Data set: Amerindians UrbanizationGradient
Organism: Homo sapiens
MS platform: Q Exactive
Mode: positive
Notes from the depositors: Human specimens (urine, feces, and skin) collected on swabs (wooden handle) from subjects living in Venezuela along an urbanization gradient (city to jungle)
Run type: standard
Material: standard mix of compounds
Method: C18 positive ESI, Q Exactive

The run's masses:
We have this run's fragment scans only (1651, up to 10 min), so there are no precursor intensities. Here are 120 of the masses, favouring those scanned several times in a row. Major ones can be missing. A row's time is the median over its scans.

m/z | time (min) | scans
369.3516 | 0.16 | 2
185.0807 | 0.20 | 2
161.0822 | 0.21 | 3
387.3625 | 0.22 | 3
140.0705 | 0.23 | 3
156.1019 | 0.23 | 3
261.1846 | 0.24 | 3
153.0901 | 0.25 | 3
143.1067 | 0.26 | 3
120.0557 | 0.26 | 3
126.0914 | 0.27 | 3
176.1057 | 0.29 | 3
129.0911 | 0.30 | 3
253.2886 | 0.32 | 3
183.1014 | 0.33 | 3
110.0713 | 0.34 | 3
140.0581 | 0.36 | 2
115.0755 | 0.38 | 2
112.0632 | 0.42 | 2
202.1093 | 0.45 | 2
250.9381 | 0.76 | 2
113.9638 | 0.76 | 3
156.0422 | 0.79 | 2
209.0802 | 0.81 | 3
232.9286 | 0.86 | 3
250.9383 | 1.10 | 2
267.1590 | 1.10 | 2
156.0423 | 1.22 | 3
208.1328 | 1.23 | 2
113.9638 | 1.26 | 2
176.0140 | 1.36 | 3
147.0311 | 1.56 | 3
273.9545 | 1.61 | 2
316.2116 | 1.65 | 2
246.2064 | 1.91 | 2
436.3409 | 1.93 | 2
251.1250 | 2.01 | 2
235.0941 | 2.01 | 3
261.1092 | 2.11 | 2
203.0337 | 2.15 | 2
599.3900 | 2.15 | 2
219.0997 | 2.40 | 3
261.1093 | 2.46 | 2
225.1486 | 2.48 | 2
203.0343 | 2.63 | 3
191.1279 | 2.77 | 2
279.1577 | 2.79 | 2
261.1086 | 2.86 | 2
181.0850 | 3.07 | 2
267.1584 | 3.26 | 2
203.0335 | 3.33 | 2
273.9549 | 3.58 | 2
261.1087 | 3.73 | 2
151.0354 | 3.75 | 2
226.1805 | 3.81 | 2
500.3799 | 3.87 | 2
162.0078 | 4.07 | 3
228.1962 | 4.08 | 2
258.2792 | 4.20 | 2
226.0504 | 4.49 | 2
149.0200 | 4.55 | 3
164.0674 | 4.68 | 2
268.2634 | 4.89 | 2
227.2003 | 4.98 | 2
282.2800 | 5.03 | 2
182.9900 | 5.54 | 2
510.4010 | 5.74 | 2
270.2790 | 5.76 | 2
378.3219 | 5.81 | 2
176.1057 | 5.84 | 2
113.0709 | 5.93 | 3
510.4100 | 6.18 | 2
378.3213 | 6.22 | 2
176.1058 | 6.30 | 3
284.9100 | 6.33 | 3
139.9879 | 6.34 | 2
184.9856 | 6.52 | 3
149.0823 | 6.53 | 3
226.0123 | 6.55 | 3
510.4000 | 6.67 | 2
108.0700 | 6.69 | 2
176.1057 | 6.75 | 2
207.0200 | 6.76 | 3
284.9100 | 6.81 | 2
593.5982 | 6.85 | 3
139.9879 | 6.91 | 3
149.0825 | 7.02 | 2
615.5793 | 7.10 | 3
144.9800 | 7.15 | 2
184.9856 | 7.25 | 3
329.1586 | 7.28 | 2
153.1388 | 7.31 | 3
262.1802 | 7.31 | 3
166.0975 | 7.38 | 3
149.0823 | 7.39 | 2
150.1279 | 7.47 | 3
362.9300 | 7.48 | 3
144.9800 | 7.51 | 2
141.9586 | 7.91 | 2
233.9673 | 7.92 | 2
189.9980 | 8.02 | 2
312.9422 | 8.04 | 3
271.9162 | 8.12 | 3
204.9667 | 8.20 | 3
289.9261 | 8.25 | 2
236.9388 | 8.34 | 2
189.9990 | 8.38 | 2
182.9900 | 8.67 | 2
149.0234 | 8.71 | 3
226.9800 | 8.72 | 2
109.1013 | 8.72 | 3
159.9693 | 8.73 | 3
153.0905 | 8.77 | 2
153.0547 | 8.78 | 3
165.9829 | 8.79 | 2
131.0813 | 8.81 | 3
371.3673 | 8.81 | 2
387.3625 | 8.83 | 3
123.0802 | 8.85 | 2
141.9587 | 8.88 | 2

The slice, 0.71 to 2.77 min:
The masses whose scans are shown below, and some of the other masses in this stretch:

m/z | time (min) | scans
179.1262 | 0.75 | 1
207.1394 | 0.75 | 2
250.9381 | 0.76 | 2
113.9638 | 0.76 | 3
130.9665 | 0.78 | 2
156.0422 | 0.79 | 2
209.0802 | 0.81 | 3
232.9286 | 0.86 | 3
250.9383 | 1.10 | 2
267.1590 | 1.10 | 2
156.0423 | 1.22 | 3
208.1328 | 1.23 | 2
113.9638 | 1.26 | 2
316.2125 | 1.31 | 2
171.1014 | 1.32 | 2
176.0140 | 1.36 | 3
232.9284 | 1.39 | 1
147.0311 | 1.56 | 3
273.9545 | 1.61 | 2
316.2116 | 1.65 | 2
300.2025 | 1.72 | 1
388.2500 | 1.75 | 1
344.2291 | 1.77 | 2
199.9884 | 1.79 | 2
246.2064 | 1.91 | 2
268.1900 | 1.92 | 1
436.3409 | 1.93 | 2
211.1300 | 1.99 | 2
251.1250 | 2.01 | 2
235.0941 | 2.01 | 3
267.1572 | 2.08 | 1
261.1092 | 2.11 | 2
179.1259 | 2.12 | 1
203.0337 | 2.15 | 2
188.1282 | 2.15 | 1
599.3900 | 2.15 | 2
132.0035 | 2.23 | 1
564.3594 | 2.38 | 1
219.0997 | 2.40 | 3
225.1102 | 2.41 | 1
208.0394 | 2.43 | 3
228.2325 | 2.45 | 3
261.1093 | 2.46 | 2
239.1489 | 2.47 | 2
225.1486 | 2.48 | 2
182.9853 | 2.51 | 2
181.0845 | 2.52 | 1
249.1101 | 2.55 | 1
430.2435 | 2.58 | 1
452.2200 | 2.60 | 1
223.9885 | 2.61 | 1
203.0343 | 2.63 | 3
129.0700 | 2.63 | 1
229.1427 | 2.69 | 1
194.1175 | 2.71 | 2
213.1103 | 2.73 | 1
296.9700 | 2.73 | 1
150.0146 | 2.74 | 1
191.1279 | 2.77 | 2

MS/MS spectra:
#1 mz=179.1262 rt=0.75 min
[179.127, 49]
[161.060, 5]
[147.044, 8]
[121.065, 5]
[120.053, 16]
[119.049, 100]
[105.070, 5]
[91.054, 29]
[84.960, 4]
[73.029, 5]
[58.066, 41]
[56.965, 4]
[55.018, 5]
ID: The ion is C11H16NO+. The selected precursor is its M+1 isotope peak. Confidence 0.98.

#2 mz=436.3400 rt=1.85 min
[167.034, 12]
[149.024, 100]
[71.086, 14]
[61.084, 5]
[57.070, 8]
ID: C26H46NO4+; most likely C26H42O4 as [M+NH4]+. No structure assigned. Confidence 0.93. Likely class: Benzene and substituted derivatives.
Possible structures for C26H42O4 [M+NH4]+ (probability):
11% Dinonyl phthalate, CCCCCCCCCOC(=O)c1ccccc1C(=O)OCCCCCCCCC
5% Octyl decyl phthalate, CCCCCCCCCCOC(=O)c1ccccc1C(=O)OCCCCCCCC
4% 1-O-heptyl 2-O-undecyl benzene-1,2-dicarboxylate, CCCCCCCCCCCOC(=O)c1ccccc1C(=O)OCCCCCCC
3% bis(2-ethylheptyl) benzene-1,2-dicarboxylate, CCCCCC(CC)COC(=O)c1ccccc1C(=O)OCC(CC)CCCCC
77% not listed
Annotated peaks:
57.070: C4H9+
71.086: C5H11+
149.024: C8H5O3+
167.034: C8H7O4+

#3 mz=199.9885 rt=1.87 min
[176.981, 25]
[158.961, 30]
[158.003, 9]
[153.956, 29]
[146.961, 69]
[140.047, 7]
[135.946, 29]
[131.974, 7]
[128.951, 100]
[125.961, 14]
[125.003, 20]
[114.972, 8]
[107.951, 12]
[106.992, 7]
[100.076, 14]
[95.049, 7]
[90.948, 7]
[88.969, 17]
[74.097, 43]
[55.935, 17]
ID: Reads as inorganic or metal-containing ion. Confidence 0.80.

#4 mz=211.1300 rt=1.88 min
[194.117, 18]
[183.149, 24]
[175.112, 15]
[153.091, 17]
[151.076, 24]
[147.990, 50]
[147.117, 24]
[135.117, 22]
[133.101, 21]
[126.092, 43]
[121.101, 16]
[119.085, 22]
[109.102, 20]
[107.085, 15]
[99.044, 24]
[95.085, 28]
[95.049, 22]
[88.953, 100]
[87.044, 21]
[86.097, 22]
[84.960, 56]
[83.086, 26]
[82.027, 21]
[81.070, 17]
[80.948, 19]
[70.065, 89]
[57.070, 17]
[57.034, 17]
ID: By mass alone: 87.044 C4H7O2+, 83.086 C6H11+, 57.070 C4H9+, 57.034 C3H5O+. Formula: undetermined. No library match.

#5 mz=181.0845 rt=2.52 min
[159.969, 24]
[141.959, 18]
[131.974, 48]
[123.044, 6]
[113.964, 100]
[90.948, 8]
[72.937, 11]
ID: Reads as inorganic or metal-containing ion. Confidence 0.80.

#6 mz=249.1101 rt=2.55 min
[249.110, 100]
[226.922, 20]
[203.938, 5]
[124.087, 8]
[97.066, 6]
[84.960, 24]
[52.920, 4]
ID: Best ion formula, uncertain: C12H18NaO4+. This ion alone may not settle the call.

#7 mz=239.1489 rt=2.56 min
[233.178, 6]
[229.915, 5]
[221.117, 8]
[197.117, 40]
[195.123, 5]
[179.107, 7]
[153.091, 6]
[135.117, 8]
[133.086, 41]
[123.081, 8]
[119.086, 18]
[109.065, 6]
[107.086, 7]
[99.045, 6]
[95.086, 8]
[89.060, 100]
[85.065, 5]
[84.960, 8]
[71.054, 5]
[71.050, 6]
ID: Tentatively pentaethylene glycol, OCCOCCOCCOCCOCCO or a related isomer (C10H22O6, [M+H]+). Confidence 0.60. Likely class: Organooxygen compounds.
Possible structures for C10H22O6 [M+H]+ (probability):
45% pentaethylene glycol, OCCOCCOCCOCCOCCO
55% not listed
Annotated peaks:
71.050: C4H7O+
85.065: C5H9O+
89.060: C4H9O2+
95.086: C7H11+
99.045: C5H7O2+
107.086: C8H11+
109.065: C7H9O+
119.086: C9H11+
123.081: C8H11O+
133.086: C6H13O3+
153.091: C9H13O2+
195.123: C8H19O5+ (loss of C2H4O)

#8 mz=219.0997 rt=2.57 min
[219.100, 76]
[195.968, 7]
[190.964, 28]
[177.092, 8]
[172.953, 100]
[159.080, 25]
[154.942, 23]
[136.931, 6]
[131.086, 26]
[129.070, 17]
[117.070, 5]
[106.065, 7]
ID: Reads as inorganic or metal-containing ion. This scan alone may not settle the call. Confidence 0.78.

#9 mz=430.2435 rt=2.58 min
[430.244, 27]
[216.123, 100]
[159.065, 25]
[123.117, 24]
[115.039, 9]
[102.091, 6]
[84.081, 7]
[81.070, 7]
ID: [M+H]+ of C21H35NO8, probably COC(=O)CCC(=O)OCCN1C(C)(C)CC(OC(=O)CCC(=O)OC)CC1(C)C. Confidence 0.78. Likely class: Carboxylic acids and derivatives.
Possible structures for C21H35NO8 [M+H]+ (probability):
78% COC(=O)CCC(=O)OCCN1C(C)(C)CC(OC(=O)CCC(=O)OC)CC1(C)C
22% not listed
Annotated peaks:
81.070: C6H9+
84.081: C5H10N+ tetrahydropyridinium (piperidine type)
102.091: C5H12NO+
115.039: C5H7O3+ (*C(=O)CCC(=O)OC)
123.117: C9H15+
159.065: C7H11O4+ (*CCOC(=O)CCC(=O)OC)
216.123: C10H18NO4+
430.244: C21H36NO8+ (precursor)

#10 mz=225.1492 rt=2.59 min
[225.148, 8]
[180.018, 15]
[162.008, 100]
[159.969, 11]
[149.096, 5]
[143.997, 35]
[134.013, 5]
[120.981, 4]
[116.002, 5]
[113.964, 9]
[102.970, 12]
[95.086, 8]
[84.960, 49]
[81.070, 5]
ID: Best ion formula, uncertain: C13H21O3+. This scan alone may not settle the call. Much of the strong signal is not assigned to this ion.

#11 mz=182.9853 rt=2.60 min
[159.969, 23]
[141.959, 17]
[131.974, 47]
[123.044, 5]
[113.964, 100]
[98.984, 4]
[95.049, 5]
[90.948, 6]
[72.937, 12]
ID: Reads as inorganic or metal-containing ion. Confidence 0.80.

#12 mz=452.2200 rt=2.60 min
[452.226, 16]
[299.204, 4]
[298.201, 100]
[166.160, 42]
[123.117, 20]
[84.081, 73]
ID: By mass alone: 166.160 C11H20N+, 123.117 C9H15+, 84.081 C5H10N+. Formula: undetermined. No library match.

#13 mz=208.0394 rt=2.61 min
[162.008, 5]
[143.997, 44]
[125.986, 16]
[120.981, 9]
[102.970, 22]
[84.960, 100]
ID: Reads as calcium adduct ion (CaC7H10N3O2+). Confidence 0.80.

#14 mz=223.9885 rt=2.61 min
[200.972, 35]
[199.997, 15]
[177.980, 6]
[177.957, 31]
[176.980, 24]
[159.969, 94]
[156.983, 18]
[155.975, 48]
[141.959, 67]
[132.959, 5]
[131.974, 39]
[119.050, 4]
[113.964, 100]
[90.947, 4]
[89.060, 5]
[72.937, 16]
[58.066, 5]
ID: Reads as inorganic or metal-containing ion. Confidence 0.80.

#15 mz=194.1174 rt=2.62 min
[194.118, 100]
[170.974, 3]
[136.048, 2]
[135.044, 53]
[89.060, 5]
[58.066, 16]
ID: [M]+ of C11H16NO2; best candidate, uncertain: (4-carboxyphenyl)methyl-trimethylazanium, C[N+](C)(C)Cc1ccc(C(=O)O)cc1. Confidence 0.56.
Possible structures for C11H16NO2 [M]+ (probability):
56% (4-carboxyphenyl)methyl-trimethylazanium, C[N+](C)(C)Cc1ccc(C(=O)O)cc1
6% (3-carboxyphenyl)methyl-trimethylazanium, C[N+](C)(C)Cc1cccc(C(=O)O)c1
38% not listed
Annotated peaks:
58.066: C3H8N+
135.044: C8H7O2+ (loss of C3H9N)
194.118: C11H16NO2+ (precursor)

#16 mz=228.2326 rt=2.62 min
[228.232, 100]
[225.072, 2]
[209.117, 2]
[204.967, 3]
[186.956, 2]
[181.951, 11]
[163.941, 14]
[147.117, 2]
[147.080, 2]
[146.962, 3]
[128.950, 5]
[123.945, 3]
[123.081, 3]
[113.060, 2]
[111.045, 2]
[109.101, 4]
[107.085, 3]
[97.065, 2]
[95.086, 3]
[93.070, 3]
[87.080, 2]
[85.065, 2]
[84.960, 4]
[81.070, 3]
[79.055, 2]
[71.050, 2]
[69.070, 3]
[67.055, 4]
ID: Best ion formula, uncertain: C14H30NO+. The call may need more than this one scan.

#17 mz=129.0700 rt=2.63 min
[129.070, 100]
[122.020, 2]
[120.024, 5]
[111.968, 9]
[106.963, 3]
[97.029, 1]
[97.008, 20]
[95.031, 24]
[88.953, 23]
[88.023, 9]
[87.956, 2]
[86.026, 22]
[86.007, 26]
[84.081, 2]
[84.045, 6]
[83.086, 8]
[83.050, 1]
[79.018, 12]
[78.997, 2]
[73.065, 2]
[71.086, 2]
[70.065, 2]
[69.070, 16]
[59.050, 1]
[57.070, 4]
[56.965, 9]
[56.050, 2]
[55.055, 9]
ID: Best ion formula, uncertain: C10H9+.

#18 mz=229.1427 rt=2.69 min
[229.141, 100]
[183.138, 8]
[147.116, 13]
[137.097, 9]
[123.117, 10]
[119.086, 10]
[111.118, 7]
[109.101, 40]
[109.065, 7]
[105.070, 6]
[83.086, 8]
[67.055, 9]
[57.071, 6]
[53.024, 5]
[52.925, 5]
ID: Precursor loses CH2O2 to 183.138, C6H10O4 to 83.086. Formula candidates: C12H21O4+, score 0.74. If right, neutral C12H20O4, [M+H]+. Under C12H21O4+: assigned product ions: 183.138 C11H19O2+, 147.116 C11H15+, 137.097 C9H13O+, 123.117 C9H15+, 119.086 C9H11+, 111.118 C8H15+, 109.101 C8H13+, 109.065 C7H9O+, 105.070 C8H9+, 83.086 C6H11+, 67.055 C5H7+, 57.071 C4H9+. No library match.

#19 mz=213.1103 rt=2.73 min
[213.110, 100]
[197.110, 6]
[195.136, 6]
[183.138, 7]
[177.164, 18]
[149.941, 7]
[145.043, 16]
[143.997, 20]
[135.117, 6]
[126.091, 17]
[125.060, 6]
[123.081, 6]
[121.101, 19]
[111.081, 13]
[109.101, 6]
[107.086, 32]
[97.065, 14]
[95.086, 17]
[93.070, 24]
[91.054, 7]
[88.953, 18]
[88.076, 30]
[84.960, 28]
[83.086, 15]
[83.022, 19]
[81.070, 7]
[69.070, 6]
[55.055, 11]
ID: Best ion formula, uncertain: C9H18NaO4+. The call may need more than this one scan.

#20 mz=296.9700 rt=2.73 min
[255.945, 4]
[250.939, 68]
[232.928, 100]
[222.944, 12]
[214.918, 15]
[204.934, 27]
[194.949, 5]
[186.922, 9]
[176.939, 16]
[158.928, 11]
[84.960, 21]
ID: Reads as inorganic or metal-containing ion. Confidence 0.80.

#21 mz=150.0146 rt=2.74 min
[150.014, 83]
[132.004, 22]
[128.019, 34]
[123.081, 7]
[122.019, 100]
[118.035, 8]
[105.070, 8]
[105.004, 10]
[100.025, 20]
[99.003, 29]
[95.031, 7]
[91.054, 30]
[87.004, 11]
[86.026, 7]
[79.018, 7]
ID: Precursor loses H2O to 132.004, CO to 122.019. By mass alone: 79.018 C5H3O+. Formula: undetermined. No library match.

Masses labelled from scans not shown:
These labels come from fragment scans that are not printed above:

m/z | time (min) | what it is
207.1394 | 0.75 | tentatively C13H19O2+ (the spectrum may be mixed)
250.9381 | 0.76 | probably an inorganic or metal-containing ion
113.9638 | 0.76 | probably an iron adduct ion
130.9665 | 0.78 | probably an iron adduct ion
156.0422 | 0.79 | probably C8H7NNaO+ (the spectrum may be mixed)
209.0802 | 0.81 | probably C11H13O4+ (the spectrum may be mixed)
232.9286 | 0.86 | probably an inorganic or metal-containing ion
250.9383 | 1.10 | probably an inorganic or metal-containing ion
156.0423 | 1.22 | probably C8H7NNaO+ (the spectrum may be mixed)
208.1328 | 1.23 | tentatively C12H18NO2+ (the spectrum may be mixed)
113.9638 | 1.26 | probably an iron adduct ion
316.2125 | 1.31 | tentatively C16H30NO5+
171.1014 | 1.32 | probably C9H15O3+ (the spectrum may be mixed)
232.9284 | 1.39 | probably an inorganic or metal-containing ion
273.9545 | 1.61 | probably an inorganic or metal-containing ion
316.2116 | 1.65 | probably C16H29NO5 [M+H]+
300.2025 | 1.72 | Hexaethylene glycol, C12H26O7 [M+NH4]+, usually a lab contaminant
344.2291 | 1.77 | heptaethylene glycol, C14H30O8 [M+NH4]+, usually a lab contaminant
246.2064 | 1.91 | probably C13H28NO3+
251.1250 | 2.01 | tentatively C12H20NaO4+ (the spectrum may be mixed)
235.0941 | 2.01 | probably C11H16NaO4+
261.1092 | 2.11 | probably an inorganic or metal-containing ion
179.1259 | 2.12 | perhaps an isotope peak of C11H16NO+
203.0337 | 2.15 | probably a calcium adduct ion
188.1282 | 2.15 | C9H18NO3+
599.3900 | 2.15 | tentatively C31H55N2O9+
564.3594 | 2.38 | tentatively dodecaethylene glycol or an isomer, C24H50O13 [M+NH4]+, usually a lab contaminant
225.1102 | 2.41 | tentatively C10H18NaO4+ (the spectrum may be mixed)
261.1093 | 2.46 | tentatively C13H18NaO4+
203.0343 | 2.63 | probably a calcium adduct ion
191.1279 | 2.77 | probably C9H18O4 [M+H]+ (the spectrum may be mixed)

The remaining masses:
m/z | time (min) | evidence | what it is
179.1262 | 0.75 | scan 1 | perhaps an isotope peak of C11H16NO+
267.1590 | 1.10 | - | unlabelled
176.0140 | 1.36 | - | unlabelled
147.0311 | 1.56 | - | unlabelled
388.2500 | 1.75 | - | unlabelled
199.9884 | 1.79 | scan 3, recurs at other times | probably an inorganic or metal-containing ion (perhaps background, or a peak's tail)
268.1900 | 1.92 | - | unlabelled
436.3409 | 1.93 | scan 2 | probably C26H42O4 [M+NH4]+
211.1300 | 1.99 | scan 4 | unlabelled
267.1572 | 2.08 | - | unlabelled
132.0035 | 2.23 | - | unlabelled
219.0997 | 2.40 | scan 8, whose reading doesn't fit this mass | unlabelled
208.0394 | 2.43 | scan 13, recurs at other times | probably a calcium adduct ion (perhaps background, or a peak's tail)
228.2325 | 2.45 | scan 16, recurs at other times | tentatively C14H30NO+ (perhaps background, or a peak's tail)
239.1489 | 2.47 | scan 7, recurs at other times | tentatively pentaethylene glycol or an isomer, C10H22O6 [M+H]+, usually a lab contaminant (perhaps background, or a peak's tail)
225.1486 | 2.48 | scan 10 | tentatively C13H21O3+ (the spectrum may be mixed)
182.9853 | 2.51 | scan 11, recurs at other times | probably an inorganic or metal-containing ion (perhaps background, or a peak's tail)
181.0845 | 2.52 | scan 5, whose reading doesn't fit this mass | unlabelled
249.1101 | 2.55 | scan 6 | tentatively C12H18NaO4+
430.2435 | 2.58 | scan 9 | likely COC(=O)CCC(=O)OCCN1C(C)(C)CC(OC(=O)CCC(=O)OC)CC1(C)C, C21H35NO8 [M+H]+, usually a lab contaminant
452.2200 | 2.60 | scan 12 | unlabelled
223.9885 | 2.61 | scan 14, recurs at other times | probably an inorganic or metal-containing ion (perhaps background, or a peak's tail)
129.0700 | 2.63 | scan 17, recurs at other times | tentatively C10H9+ (perhaps background, or a peak's tail)
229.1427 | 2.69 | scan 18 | unlabelled
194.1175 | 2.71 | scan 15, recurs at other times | tentatively (4-carboxyphenyl)methyl-trimethylazanium, C11H16NO2 [M]+, usually a lab contaminant (perhaps background, or a peak's tail)
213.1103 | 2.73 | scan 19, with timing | probably [M+Na]+ of the molecule that gives 191.1279 (C9H18O4)
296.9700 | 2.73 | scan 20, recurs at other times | probably an inorganic or metal-containing ion (perhaps background, or a peak's tail)
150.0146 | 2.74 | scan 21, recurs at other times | unlabelled (perhaps background, or a peak's tail)

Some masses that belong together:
- At 2.77 min, 2 masses probably come from one molecule, C9H18O4: 191.1279 [M+H]+ and 213.1103 [M+Na]+.